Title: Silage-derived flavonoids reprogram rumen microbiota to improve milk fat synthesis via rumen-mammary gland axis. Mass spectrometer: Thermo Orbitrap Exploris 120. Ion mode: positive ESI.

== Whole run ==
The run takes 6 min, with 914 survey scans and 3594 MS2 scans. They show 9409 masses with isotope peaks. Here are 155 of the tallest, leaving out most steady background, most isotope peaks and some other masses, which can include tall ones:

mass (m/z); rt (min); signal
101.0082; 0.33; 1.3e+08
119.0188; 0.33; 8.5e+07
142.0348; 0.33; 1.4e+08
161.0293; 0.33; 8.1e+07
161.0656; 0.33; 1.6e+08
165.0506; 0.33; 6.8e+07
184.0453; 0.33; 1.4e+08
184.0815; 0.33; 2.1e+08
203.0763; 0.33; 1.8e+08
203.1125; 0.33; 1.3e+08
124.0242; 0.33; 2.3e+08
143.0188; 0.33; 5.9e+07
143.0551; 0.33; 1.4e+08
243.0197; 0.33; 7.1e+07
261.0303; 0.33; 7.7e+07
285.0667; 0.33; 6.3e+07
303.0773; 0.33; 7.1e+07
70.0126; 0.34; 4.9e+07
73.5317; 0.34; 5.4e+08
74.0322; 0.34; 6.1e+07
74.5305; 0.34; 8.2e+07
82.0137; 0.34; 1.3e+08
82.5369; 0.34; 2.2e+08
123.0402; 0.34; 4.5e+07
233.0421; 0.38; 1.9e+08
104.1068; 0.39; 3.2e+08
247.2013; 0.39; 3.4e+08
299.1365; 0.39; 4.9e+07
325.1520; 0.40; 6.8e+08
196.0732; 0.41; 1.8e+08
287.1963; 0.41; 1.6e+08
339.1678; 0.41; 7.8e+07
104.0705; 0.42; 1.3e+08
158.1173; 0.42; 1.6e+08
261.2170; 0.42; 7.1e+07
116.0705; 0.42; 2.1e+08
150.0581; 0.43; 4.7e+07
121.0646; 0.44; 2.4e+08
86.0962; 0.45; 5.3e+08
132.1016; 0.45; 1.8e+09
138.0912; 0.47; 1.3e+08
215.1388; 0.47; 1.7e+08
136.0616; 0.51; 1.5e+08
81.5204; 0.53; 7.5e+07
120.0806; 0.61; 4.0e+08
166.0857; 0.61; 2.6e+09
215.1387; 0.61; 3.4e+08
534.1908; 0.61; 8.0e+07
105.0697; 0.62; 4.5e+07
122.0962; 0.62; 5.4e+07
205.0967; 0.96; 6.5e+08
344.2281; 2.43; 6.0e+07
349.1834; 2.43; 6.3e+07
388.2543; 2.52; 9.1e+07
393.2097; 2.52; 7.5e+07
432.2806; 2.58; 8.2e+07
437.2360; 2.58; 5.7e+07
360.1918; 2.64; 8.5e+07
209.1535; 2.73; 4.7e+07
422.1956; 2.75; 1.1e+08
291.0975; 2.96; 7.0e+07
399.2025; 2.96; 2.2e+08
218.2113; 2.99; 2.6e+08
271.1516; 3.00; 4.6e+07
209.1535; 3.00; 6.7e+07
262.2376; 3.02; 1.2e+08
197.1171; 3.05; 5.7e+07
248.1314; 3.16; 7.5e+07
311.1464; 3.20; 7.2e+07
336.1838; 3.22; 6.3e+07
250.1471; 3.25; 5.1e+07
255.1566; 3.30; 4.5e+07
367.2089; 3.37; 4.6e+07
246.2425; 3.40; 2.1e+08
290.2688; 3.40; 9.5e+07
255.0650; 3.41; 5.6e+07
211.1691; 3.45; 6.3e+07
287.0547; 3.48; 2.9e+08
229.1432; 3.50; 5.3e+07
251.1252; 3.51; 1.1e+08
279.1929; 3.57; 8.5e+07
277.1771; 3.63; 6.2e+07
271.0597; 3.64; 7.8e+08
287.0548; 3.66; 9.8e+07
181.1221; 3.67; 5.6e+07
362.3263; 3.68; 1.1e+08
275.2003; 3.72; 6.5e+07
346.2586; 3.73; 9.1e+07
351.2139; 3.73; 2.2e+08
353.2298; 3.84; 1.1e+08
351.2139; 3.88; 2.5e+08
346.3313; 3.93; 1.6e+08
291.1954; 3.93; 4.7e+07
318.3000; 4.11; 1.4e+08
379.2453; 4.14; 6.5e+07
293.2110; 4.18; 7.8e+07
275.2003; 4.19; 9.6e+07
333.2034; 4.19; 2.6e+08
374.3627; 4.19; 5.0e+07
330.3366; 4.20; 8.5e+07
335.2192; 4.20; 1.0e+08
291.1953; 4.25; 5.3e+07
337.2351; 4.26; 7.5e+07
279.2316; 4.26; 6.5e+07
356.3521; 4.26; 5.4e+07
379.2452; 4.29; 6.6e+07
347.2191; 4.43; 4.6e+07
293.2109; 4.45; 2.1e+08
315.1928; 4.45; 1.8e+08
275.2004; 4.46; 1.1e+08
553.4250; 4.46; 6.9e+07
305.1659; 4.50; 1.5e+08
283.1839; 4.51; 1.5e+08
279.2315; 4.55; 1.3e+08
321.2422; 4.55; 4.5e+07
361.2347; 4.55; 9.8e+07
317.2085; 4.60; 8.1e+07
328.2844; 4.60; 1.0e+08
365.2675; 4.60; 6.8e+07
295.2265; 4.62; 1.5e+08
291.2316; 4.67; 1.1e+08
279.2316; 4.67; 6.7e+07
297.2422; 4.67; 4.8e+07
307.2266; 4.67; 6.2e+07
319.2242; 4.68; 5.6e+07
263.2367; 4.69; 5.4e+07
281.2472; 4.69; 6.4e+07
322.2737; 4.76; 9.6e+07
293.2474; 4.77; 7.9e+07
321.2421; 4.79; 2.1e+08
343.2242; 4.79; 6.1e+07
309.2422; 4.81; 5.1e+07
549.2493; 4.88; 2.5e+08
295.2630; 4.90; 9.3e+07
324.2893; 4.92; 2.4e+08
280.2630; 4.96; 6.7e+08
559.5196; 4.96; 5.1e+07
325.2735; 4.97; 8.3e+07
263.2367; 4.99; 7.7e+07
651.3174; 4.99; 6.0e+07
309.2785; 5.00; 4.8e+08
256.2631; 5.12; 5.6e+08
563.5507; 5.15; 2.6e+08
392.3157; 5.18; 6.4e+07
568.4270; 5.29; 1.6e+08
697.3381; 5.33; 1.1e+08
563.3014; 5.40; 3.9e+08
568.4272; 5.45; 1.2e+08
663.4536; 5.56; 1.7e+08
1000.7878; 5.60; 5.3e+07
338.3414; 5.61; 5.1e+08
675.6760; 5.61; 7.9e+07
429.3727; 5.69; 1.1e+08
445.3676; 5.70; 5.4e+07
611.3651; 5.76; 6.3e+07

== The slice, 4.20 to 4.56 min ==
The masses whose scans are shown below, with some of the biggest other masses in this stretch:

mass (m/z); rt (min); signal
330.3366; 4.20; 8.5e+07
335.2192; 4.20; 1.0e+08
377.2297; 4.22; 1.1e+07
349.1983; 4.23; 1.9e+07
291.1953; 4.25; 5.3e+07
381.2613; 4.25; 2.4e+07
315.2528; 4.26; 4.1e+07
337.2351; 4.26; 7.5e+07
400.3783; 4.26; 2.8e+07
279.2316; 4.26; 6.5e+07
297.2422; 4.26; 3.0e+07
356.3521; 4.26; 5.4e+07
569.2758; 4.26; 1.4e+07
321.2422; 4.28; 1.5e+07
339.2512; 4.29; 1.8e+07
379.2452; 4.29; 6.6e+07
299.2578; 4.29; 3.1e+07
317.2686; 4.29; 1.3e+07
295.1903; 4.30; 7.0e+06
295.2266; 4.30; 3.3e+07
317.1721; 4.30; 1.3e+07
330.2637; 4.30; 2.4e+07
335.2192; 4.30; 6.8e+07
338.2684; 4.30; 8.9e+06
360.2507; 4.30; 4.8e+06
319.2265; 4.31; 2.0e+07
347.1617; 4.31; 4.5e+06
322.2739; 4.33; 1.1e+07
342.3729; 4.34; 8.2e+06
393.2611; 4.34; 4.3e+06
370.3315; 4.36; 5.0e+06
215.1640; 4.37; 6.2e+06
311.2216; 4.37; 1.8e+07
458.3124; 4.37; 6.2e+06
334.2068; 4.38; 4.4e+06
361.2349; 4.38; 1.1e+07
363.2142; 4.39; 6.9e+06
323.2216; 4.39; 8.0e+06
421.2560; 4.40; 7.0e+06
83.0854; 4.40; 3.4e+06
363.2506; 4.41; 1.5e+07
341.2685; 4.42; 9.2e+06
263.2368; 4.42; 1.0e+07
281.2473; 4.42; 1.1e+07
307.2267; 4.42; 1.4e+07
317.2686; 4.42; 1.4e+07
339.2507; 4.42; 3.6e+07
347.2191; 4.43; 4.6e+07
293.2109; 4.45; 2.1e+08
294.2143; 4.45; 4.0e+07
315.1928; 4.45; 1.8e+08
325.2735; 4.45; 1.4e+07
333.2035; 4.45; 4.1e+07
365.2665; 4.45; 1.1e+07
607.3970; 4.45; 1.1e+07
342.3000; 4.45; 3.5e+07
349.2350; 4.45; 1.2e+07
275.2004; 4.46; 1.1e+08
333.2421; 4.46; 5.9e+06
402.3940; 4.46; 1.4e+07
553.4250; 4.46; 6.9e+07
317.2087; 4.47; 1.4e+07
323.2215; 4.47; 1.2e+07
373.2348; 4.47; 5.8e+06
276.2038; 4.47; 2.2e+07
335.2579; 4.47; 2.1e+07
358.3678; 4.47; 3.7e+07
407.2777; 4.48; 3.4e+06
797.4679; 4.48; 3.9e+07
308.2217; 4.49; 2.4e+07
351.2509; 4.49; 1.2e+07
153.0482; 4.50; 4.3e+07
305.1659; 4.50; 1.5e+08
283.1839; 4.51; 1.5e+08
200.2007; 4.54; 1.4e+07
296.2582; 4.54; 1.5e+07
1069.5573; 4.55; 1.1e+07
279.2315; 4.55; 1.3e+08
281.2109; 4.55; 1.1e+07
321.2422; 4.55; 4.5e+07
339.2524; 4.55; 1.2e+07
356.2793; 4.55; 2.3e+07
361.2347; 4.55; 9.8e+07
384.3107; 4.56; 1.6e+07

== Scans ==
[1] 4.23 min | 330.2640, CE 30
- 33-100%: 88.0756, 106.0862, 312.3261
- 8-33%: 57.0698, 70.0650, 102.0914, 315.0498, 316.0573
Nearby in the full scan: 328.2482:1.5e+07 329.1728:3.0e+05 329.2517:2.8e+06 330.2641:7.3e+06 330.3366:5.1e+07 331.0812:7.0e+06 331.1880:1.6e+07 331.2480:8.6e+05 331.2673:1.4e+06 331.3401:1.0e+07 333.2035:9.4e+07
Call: Tentative composition C18H36NO4+. Confidence 0.70. The spectrum may be mixed.
Peaks: 57.0698 C4H9+

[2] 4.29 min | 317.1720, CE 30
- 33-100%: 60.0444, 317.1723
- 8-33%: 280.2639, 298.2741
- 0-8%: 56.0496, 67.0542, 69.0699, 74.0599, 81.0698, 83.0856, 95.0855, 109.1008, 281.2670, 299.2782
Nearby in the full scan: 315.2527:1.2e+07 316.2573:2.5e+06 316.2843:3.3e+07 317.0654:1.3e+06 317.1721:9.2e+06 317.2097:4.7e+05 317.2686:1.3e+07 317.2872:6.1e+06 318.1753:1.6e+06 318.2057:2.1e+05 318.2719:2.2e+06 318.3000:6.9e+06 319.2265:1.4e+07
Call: The ion is C17H26NaO4+. Another ion of the same compound would help confirm this. The spectrum may be mixed.

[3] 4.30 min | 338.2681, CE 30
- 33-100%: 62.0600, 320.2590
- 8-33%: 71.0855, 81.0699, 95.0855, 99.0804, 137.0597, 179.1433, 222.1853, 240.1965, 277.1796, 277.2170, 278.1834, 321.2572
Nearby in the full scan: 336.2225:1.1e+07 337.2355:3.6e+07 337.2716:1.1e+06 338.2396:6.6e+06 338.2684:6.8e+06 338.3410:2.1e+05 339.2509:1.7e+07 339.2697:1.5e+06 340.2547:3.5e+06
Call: Likely the lipid NAE 18:3;O (C20H35NO3, [M+H]+). Confidence 0.78. The spectrum may be mixed.
Peaks: 320.2590 C20H34NO2+; 277.2170 C18H29O2+; 240.1965 C14H26NO2+; 222.1853 C14H24NO+; 179.1433 C12H19O+; 137.0597 C8H9O2+; 99.0804 C6H11O+; 95.0855 C7H11+; 81.0699 C6H9+; 71.0855 C5H11+; 62.0600 C2H8NO+

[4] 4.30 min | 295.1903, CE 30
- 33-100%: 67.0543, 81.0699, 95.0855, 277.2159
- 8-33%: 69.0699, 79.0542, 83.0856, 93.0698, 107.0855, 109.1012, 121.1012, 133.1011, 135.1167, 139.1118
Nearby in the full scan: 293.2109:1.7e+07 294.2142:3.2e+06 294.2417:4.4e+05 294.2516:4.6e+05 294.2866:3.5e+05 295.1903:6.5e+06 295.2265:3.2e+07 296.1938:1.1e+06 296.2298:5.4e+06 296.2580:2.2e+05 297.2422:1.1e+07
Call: The ion is C17H27O4+. Another ion of the same compound would help confirm this. Confidence 0.98. The spectrum may be mixed.
Peaks: 139.1118 C9H15O+; 135.1167 C10H15+; 133.1011 C10H13+; 121.1012 C9H13+; 109.1012 C8H13+; 107.0855 C8H11+; 95.0855 C7H11+; 93.0698 C7H9+; 83.0856 C6H11+; 81.0699 C6H9+; 79.0542 C6H7+; 69.0699 C5H9+; 67.0543 C5H7+

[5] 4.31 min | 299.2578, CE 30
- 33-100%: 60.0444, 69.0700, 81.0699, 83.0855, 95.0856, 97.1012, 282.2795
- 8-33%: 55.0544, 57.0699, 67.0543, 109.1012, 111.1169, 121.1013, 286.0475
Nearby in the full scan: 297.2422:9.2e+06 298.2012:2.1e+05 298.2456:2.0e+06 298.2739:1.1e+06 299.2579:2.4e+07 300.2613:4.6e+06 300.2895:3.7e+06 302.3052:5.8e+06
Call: The ion is C18H35O3+. Confidence 0.99.
Peaks: 121.1013 C9H13+; 111.1169 C8H15+; 109.1012 C8H13+; 97.1012 C7H13+; 95.0856 C7H11+; 83.0855 C6H11+; 81.0699 C6H9+; 69.0700 C5H9+; 67.0543 C5H7+; 57.0699 C4H9+; 55.0544 C4H7+

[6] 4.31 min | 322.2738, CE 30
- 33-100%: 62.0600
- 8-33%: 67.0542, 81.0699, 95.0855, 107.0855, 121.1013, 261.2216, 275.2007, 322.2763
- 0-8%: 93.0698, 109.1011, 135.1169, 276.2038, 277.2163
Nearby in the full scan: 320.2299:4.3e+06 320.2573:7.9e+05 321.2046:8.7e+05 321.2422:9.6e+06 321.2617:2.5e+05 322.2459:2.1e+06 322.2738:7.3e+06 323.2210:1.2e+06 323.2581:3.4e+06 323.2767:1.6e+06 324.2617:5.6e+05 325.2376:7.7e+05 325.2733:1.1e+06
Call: A weak lead: NAE 18:3, C20H35NO2, [M+H]+. Confidence 0.96.
Peaks: 322.2763 precursor; 277.2163 C18H29O2+; 261.2216 C18H29O+; 135.1169 C10H15+; 121.1013 C9H13+; 109.1011 C8H13+; 107.0855 C8H11+; 95.0855 C7H11+; 93.0698 C7H9+; 81.0699 C6H9+; 67.0542 C5H7+; 62.0600 C2H8NO+

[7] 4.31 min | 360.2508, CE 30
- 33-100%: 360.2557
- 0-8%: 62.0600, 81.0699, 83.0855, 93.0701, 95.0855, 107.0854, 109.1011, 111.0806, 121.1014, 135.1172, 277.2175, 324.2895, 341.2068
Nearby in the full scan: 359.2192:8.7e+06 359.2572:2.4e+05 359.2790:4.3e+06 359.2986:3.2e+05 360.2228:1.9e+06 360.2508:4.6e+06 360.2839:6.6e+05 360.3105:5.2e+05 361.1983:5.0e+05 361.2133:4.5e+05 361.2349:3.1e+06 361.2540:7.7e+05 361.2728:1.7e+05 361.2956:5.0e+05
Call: Comes out with scan 3, and together they fit one molecule, C20H35NO3, as [M+H]+ there and [M+Na]+ here. Going by this scan only: Fragments with one fitting formula: 135.1172 C10H15+, 121.1014 C9H13+, 111.0806 C7H11O+, 109.1011 C8H13+, 107.0854 C8H11+, 95.0855 C7H11+, 93.0701 C7H9+, 83.0855 C6H11+, 81.0699 C6H9+, 62.0600 C2H8NO+.

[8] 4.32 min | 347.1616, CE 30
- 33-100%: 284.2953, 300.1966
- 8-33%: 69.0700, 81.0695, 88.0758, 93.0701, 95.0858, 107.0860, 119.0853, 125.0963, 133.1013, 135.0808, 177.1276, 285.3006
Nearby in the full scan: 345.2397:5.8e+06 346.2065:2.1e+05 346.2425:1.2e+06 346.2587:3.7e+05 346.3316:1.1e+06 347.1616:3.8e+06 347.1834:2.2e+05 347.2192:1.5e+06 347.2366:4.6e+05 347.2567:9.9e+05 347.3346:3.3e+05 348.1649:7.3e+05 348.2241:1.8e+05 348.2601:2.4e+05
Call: Fragments with one fitting formula: 135.0808 C9H11O+, 133.1013 C10H13+, 125.0963 C8H13O+, 119.0853 C9H11+, 107.0860 C8H11+, 95.0858 C7H11+, 93.0701 C7H9+, 88.0758 C4H10NO+, 81.0695 C6H9+, 69.0700 C5H9+.

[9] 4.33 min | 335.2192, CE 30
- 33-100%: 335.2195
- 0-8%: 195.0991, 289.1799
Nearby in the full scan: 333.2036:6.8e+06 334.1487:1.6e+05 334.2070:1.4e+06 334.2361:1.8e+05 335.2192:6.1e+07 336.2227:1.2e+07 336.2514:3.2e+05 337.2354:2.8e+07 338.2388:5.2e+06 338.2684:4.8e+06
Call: Tentative composition C18H32NaO4+. Another ion of the same compound would help confirm this.

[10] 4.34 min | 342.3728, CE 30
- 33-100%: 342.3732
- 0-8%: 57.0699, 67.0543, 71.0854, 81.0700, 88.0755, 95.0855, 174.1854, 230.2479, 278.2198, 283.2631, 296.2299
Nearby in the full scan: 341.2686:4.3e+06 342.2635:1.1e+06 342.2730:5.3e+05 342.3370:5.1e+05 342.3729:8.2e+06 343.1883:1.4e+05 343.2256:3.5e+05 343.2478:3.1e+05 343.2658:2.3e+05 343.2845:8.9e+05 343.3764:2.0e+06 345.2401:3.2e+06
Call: Fragments with one fitting formula: 174.1854 C10H24NO+, 95.0855 C7H11+, 88.0755 C4H10NO+, 81.0700 C6H9+, 71.0854 C5H11+, 67.0543 C5H7+, 57.0699 C4H9+.

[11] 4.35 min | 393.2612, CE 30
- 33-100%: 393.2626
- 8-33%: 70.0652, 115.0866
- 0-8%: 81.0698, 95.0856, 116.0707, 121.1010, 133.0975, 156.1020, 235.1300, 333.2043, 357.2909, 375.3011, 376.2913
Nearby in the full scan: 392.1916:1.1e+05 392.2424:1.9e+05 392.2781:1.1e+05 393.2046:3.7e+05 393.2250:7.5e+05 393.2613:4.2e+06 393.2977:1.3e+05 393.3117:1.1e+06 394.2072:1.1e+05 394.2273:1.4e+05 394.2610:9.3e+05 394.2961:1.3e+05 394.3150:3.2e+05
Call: Candidate ion formulas, none certain: C19H33N6O3+ 0.72. If right, neutral C19H32N6O3, [M+H]+. If C19H33N6O3+: assigned ions: 333.2043 C16H25N6O2+, 235.1300 C10H15N6O+, 156.1020 C8H14NO2+, 133.0975 C5H13N2O2+, 116.0707 C5H10NO2+, 115.0866 C5H11N2O+, 95.0856 C7H11+, 81.0698 C6H9+, 70.0652 C4H8N+.

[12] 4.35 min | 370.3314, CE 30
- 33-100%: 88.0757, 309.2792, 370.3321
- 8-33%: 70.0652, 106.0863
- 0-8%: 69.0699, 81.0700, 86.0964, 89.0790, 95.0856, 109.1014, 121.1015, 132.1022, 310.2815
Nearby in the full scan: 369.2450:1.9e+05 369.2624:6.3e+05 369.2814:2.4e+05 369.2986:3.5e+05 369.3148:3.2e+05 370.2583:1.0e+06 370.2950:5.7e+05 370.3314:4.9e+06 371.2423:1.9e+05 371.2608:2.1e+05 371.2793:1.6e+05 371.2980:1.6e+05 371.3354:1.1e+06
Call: Likely the lipid FA 18:1 amide of diethanolamine (C22H43NO3, [M+H]+). Confidence 0.74.
Peaks: 370.3321 precursor; 309.2792 C20H37O2+; 106.0863 C4H12NO2+; 88.0757 C4H10NO+; 70.0652 C4H8N+

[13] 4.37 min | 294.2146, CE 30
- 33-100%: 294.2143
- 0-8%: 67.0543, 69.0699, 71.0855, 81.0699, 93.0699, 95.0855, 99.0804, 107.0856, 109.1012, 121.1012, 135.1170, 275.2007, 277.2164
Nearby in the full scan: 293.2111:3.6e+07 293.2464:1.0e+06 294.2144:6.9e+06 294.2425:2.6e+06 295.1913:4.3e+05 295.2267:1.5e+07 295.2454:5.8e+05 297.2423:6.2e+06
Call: The ion is C18H29O3+. Confidence 0.94. Likely class: Fatty Acyls. What was isolated is the M+1 isotope of that ion.

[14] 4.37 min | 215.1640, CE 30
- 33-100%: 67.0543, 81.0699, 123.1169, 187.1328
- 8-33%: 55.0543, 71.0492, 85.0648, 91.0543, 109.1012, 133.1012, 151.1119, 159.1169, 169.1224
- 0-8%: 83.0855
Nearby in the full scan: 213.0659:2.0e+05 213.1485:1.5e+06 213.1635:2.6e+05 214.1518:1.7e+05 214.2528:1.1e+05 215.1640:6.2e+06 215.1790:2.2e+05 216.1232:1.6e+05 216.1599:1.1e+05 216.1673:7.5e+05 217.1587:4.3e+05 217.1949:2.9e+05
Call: Tentatively ethyl 9-oxodecanoate, CCOC(=O)CCCCCCCC(C)=O or a related isomer (C12H22O3, [M+H]+). Confidence 0.51. Likely class: Fatty Acyls.
Peaks: 187.1328 C10H19O3+; 169.1224 C10H17O2+; 151.1119 C10H15O+; 133.1012 C10H13+; 123.1169 C9H15+; 109.1012 C8H13+; 91.0543 C7H7+; 85.0648 C5H9O+; 83.0855 C6H11+; 81.0699 C6H9+; 71.0492 C4H7O+; 67.0543 C5H7+; 55.0543 C4H7+
Chance of each structure for C12H22O3 [M+H]+: ethyl 9-oxodecanoate, CCOC(=O)CCCCCCCC(C)=O: 43%; not listed: 57%

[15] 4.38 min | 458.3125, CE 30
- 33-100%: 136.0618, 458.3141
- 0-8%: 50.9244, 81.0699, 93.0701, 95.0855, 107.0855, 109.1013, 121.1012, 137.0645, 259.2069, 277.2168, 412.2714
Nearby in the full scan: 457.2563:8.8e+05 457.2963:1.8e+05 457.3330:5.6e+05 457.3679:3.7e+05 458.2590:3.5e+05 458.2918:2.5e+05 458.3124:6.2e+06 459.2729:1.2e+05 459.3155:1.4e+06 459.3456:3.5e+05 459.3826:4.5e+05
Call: Candidate ion formulas, none certain: C25H40N5O3+ 0.84. If right, neutral C25H39N5O3, [M+H]+. If C25H40N5O3+: assigned ions: 277.2168 C18H29O2+, 136.0618 C5H6N5+.

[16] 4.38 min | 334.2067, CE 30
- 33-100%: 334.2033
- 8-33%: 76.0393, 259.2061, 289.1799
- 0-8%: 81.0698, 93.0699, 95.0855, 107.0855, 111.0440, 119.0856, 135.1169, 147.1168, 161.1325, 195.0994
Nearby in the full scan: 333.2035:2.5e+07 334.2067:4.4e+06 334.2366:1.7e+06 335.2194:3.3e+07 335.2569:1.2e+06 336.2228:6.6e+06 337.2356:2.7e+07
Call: Tentative composition C18H30NaO4+. What was isolated is the M+1 isotope of that ion. Confidence 0.69.

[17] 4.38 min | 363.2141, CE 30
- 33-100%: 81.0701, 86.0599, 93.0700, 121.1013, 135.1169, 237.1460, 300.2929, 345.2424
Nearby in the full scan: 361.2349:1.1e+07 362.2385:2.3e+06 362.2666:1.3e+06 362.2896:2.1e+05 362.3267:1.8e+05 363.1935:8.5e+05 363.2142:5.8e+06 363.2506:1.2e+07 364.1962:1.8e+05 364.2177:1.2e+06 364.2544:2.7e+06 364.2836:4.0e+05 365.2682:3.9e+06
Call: The ion is C19H32NaO5+. Another ion of the same compound would help confirm this. Confidence 0.96. The spectrum may be mixed.
Peaks: 237.1460 C12H22NaO3+; 135.1169 C10H15+; 121.1013 C9H13+; 93.0700 C7H9+; 81.0701 C6H9+

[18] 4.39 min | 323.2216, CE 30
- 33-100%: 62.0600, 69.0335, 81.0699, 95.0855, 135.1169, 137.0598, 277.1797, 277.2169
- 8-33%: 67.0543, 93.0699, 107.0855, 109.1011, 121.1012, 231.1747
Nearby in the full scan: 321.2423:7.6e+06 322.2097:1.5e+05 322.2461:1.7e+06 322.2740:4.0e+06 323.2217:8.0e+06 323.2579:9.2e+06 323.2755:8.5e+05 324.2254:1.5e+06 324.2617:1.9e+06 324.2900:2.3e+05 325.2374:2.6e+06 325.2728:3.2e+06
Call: Tentative composition C19H31O4+. Confidence 0.84. The spectrum may be mixed.
Peaks: 277.2169 C18H29O2+; 277.1797 C17H25O3+; 231.1747 C16H23O+; 137.0598 C8H9O2+; 135.1169 C10H15+; 121.1012 C9H13+; 109.1011 C8H13+; 107.0855 C8H11+; 95.0855 C7H11+; 93.0699 C7H9+; 81.0699 C6H9+; 69.0335 C4H5O+; 67.0543 C5H7+

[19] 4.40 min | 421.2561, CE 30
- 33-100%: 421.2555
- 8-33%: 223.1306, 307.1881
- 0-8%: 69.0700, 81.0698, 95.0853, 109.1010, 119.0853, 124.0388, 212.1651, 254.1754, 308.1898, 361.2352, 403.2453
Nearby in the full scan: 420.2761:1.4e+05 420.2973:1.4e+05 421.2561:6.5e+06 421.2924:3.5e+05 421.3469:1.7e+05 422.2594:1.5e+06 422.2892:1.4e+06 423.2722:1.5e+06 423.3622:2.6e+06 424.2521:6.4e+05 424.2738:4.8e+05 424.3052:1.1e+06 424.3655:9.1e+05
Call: C22H38NaO6+; most likely C22H38O6 as [M+Na]+. No structure assigned. Confidence 0.92. Likely class: Prenol lipids. This scan alone may not settle the call.
Peaks: 421.2555 precursor; 403.2453 C22H36NaO5+; 361.2352 C20H34NaO4+; 307.1881 C16H28NaO4+; 223.1306 C11H20NaO3+; 119.0853 C9H11+; 109.1010 C8H13+; 95.0853 C7H11+; 81.0698 C6H9+; 69.0700 C5H9+

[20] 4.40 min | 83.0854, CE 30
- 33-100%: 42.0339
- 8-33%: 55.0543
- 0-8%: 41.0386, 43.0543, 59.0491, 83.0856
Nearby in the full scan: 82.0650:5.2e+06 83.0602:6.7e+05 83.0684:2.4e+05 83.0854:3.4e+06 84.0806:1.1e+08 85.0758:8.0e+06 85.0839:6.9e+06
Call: The ion is C6H11+. Possibly formed in the source. Much of the strong signal is not assigned to this ion.

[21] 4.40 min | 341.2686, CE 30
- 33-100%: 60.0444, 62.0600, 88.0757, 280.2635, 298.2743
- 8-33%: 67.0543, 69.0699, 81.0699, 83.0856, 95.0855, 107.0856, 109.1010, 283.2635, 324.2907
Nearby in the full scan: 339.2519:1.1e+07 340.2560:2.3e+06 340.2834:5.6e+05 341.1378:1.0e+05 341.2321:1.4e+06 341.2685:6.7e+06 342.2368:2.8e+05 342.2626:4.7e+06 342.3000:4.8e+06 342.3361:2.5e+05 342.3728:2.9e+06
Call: C20H37O4+; most likely C20H36O4 as [M+H]+. No structure assigned. Much of the strong signal is not assigned to this ion.

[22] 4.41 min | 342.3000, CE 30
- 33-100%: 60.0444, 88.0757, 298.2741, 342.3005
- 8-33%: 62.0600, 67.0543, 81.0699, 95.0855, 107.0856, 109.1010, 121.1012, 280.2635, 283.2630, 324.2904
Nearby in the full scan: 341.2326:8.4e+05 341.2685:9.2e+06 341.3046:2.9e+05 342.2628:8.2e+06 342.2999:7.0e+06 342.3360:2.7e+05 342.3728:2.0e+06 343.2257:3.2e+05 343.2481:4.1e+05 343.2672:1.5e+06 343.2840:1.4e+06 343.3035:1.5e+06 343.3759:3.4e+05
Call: Tentative composition C20H40NO3+. Confidence 0.81. The spectrum may be mixed.
Peaks: 342.3005 precursor; 324.2904 C20H38NO2+; 298.2741 C18H36NO2+; 283.2630 C18H35O2+; 280.2635 C18H34NO+; 121.1012 C9H13+; 109.1010 C8H13+; 107.0856 C8H11+; 95.0855 C7H11+; 88.0757 C4H10NO+; 81.0699 C6H9+; 67.0543 C5H7+; 62.0600 C2H8NO+; 60.0444 C2H6NO+

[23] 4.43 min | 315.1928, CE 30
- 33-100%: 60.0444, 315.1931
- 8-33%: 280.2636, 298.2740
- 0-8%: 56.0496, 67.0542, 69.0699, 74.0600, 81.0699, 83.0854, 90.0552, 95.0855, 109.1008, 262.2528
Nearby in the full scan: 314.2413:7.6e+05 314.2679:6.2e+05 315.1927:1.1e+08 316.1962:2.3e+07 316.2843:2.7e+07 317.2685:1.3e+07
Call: Tentative composition C18H28NaO3+. Another ion of the same compound would help confirm this. Much of the strong signal is not assigned to this ion.

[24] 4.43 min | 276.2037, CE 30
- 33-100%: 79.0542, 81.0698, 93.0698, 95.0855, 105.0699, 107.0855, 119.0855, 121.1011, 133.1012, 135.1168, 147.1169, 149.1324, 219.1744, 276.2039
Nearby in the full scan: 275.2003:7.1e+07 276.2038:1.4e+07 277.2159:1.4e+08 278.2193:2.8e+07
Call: Fragments with one fitting formula: 149.1324 C11H17+, 135.1168 C10H15+, 121.1011 C9H13+, 107.0855 C8H11+, 95.0855 C7H11+, 93.0698 C7H9+, 81.0698 C6H9+, 79.0542 C6H7+.

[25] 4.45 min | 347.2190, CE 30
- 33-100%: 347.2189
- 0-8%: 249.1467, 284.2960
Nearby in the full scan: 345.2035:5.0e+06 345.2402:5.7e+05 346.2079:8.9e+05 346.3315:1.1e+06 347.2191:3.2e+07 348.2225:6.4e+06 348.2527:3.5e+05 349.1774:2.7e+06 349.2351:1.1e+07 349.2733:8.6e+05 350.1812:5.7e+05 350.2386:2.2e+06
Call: Tentative composition C19H32NaO4+. Another ion of the same compound would help confirm this.

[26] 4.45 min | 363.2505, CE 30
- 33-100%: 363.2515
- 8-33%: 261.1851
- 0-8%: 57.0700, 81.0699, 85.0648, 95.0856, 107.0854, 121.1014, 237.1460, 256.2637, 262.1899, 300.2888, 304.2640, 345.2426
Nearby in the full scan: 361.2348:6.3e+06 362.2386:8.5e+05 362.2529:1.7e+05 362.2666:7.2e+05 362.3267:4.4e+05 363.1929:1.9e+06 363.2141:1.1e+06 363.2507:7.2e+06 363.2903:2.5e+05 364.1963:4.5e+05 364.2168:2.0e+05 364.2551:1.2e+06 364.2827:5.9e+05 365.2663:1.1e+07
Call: C20H36NaO4+; most likely C20H36O4 as [M+Na]+. No structure assigned. Another ion of the same compound would help confirm this. Confidence 0.77.
Peaks: 363.2515 precursor; 261.1851 C17H25O2+; 237.1460 C12H22NaO3+; 121.1014 C9H13+; 107.0854 C8H11+; 95.0856 C7H11+; 85.0648 C5H9O+; 81.0699 C6H9+; 57.0700 C4H9+

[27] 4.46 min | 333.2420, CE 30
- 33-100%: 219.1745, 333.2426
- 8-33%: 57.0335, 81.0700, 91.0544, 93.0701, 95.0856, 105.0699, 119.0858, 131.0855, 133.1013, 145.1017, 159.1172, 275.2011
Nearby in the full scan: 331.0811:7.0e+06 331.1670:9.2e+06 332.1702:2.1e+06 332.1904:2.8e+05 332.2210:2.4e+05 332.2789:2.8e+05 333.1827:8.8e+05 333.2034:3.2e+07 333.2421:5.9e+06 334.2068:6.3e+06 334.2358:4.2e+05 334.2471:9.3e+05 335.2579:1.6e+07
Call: C21H33O3+; most likely C21H32O3 as [M+H]+. No structure assigned. Confidence 0.76. The spectrum may be mixed.
Peaks: 333.2426 precursor; 275.2011 C18H27O2+; 219.1745 C15H23O+; 159.1172 C12H15+; 145.1017 C11H13+; 133.1013 C10H13+; 131.0855 C10H11+; 119.0858 C9H11+; 105.0699 C8H9+; 95.0856 C7H11+; 93.0701 C7H9+; 91.0544 C7H7+; 81.0700 C6H9+; 57.0335 C3H5O+

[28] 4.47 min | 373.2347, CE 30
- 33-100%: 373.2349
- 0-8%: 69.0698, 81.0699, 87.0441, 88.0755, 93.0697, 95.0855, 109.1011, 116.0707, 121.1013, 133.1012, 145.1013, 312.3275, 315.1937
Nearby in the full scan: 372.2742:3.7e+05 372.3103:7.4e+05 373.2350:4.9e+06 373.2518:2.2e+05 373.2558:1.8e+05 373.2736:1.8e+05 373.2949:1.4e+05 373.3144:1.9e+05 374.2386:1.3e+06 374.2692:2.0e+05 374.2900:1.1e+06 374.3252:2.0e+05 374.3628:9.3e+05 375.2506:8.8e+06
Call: Fragments with one fitting formula: 145.1013 C11H13+, 133.1012 C10H13+, 121.1013 C9H13+, 116.0707 C5H10NO2+, 109.1011 C8H13+, 95.0855 C7H11+, 93.0697 C7H9+, 88.0755 C4H10NO+, 87.0441 C4H7O2+, 81.0699 C6H9+, 69.0698 C5H9+.

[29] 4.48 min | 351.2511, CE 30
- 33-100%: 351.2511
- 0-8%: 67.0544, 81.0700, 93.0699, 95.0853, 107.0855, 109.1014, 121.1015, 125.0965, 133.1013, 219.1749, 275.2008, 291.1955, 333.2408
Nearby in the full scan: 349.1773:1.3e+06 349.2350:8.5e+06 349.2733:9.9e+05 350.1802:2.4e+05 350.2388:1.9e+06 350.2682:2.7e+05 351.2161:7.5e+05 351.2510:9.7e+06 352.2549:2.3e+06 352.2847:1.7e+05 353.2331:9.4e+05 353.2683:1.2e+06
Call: Losses from the precursor: H2O to 333.2408. Fragments with one fitting formula: 133.1013 C10H13+, 125.0965 C8H13O+, 121.1015 C9H13+, 109.1014 C8H13+, 107.0855 C8H11+, 95.0853 C7H11+, 93.0699 C7H9+, 81.0700 C6H9+, 67.0544 C5H7+.

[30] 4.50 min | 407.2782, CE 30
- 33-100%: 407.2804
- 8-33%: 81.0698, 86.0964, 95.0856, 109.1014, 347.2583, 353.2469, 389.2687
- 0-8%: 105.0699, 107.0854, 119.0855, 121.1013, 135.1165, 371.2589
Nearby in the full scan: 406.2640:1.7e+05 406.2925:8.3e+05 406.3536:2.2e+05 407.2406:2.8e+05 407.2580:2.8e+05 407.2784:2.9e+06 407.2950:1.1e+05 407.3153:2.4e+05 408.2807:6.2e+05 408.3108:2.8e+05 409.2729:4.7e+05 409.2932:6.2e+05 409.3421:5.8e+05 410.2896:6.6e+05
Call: Losses from the precursor: H2O to 389.2687, 3 H2O to 353.2469, C2H4O2 to 347.2583. Fragments with one fitting formula: 135.1165 C10H15+, 121.1013 C9H13+, 119.0855 C9H11+, 109.1014 C8H13+, 107.0854 C8H11+, 105.0699 C8H9+, 95.0856 C7H11+, 86.0964 C5H12N+, 81.0698 C6H9+.

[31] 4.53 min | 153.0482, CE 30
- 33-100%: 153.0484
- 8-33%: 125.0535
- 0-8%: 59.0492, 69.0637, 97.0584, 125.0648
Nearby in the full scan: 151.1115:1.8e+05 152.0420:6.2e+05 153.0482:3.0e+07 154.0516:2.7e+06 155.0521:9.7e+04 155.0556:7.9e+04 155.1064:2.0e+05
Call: Losses from the precursor: CO to 125.0535.

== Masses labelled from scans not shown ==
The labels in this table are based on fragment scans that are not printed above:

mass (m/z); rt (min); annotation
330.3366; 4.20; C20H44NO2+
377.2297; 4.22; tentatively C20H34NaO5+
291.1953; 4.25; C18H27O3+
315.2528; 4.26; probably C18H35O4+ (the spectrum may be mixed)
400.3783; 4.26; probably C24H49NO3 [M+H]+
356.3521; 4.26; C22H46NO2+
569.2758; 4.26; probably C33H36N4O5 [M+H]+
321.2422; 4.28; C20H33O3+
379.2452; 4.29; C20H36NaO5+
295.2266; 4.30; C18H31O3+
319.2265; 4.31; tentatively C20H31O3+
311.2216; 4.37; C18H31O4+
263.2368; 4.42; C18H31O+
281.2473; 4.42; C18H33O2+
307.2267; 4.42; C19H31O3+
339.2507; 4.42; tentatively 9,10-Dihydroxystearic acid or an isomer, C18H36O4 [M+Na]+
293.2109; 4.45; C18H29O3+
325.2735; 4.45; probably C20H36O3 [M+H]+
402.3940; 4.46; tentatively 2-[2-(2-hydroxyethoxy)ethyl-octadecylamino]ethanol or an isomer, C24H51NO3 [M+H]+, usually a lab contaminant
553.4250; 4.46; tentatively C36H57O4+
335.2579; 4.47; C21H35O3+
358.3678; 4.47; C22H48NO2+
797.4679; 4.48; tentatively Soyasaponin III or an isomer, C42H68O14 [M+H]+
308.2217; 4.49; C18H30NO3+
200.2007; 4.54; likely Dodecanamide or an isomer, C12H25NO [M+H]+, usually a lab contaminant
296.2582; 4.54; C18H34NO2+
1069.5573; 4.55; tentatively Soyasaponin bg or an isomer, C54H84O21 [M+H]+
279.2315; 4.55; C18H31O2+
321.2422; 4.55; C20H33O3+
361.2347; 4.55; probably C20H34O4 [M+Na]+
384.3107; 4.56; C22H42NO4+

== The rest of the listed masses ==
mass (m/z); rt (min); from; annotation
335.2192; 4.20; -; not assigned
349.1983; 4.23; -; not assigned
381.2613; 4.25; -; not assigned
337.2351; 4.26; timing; probably [M+Na]+ of the molecule that gives 315.2528 (C18H34O4)
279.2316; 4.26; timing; probably [M+H-2H2O]+ of the molecule that gives 315.2528 (C18H34O4)
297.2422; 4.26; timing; probably [M+H-H2O]+ of the molecule that gives 315.2528 (C18H34O4)
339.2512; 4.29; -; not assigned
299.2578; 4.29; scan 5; C18H35O3+
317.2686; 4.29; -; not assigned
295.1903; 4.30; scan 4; probably C17H27O4+ (the spectrum may be mixed)
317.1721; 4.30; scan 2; probably C17H26NaO4+ (the spectrum may be mixed)
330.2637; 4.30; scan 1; tentatively C18H36NO4+ (the spectrum may be mixed)
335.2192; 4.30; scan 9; tentatively C18H32NaO4+
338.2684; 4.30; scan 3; likely NAE 18:3;O, C20H35NO3 [M+H]+ (the spectrum may be mixed)
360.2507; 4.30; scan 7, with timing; probably [M+Na]+ of the molecule that gives 338.2684 (likely NAE 18:3;O)
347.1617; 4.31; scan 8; not assigned
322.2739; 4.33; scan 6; tentatively NAE 18:3, C20H35NO2 [M+H]+
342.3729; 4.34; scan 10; not assigned
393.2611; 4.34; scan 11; not assigned
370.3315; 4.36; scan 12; likely FA 18:1 amide of diethanolamine, C22H43NO3 [M+H]+, usually a lab contaminant
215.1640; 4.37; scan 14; tentatively ethyl 9-oxodecanoate or an isomer, C12H22O3 [M+H]+
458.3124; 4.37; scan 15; not assigned
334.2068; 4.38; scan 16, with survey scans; probably an isotope peak of 333.2036
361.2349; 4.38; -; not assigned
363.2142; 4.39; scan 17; probably C19H32NaO5+ (the spectrum may be mixed)
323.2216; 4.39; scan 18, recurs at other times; tentatively C19H31O4+ (the spectrum may be mixed) (perhaps background, or a peak's tail)
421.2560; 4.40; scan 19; probably C22H38O6 [M+Na]+
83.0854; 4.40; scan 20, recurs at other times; probably C6H11+ (the spectrum may be mixed) (perhaps background, or a peak's tail)
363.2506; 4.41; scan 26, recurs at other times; probably C20H36O4 [M+Na]+ (perhaps background, or a peak's tail)
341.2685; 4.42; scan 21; probably C20H36O4 [M+H]+ (the spectrum may be mixed)
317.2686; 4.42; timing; probably [M+H]+ of the molecule that gives 339.2507 (tentatively 9,10-Dihydroxystearic acid or an isomer)
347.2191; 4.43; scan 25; tentatively C19H32NaO4+
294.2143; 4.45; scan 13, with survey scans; probably an isotope peak of 293.2109
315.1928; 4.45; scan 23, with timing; probably [M+Na]+ of the molecule that gives 293.2109 (C18H28O3)
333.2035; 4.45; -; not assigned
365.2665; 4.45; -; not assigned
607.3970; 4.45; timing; probably [2M+Na]+ of the molecule that gives 293.2109 (C18H28O3)
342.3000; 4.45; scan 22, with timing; probably [M+NH4]+ of the molecule that gives 325.2735 (C20H36O3)
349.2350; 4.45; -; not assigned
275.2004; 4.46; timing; probably [M+H-H2O]+ of the molecule that gives 293.2109 (C18H28O3)
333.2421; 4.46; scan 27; probably C21H32O3 [M+H]+ (the spectrum may be mixed)
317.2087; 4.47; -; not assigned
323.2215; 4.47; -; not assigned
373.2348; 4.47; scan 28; not assigned
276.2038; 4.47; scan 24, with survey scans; probably an isotope peak of 275.2004
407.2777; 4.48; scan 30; not assigned
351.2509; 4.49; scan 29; not assigned
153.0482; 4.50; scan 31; not assigned
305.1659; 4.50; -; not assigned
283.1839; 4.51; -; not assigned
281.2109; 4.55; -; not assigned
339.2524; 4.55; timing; probably [M+H]+ of the molecule that gives 361.2347 (C20H34O4)
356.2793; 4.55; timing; probably [M+NH4]+ of the molecule that gives 361.2347 (C20H34O4)

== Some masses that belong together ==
- At 4.26 min, 4 masses probably come from one molecule, C18H34O4: 315.2528 [M+H]+, 337.2351 [M+Na]+, 297.2422 [M+H-H2O]+ and 279.2316 [M+H-2H2O]+.
- At 4.30 min, 2 masses probably come from one molecule, likely NAE 18:3;O (C20H35NO3): 338.2684 [M+H]+ and 360.2507 [M+Na]+.
- At 4.42 min, 2 masses probably come from one molecule, tentatively 9,10-Dihydroxystearic acid or an isomer (C18H36O4): 339.2507 [M+Na]+ and 317.2686 [M+H]+.
- At 4.45 min, 2 masses probably come from one molecule, C20H36O3: 325.2735 [M+H]+ and 342.3000 [M+NH4]+.
- At 4.45 min, 4 masses probably come from one molecule, C18H28O3: 293.2109 [M+H]+, 315.1928 [M+Na]+, 275.2004 [M+H-H2O]+ and 607.3970 [2M+Na]+.
- At 4.55 min, 3 masses probably come from one molecule, C20H34O4: 361.2347 [M+Na]+, 339.2524 [M+H]+ and 356.2793 [M+NH4]+.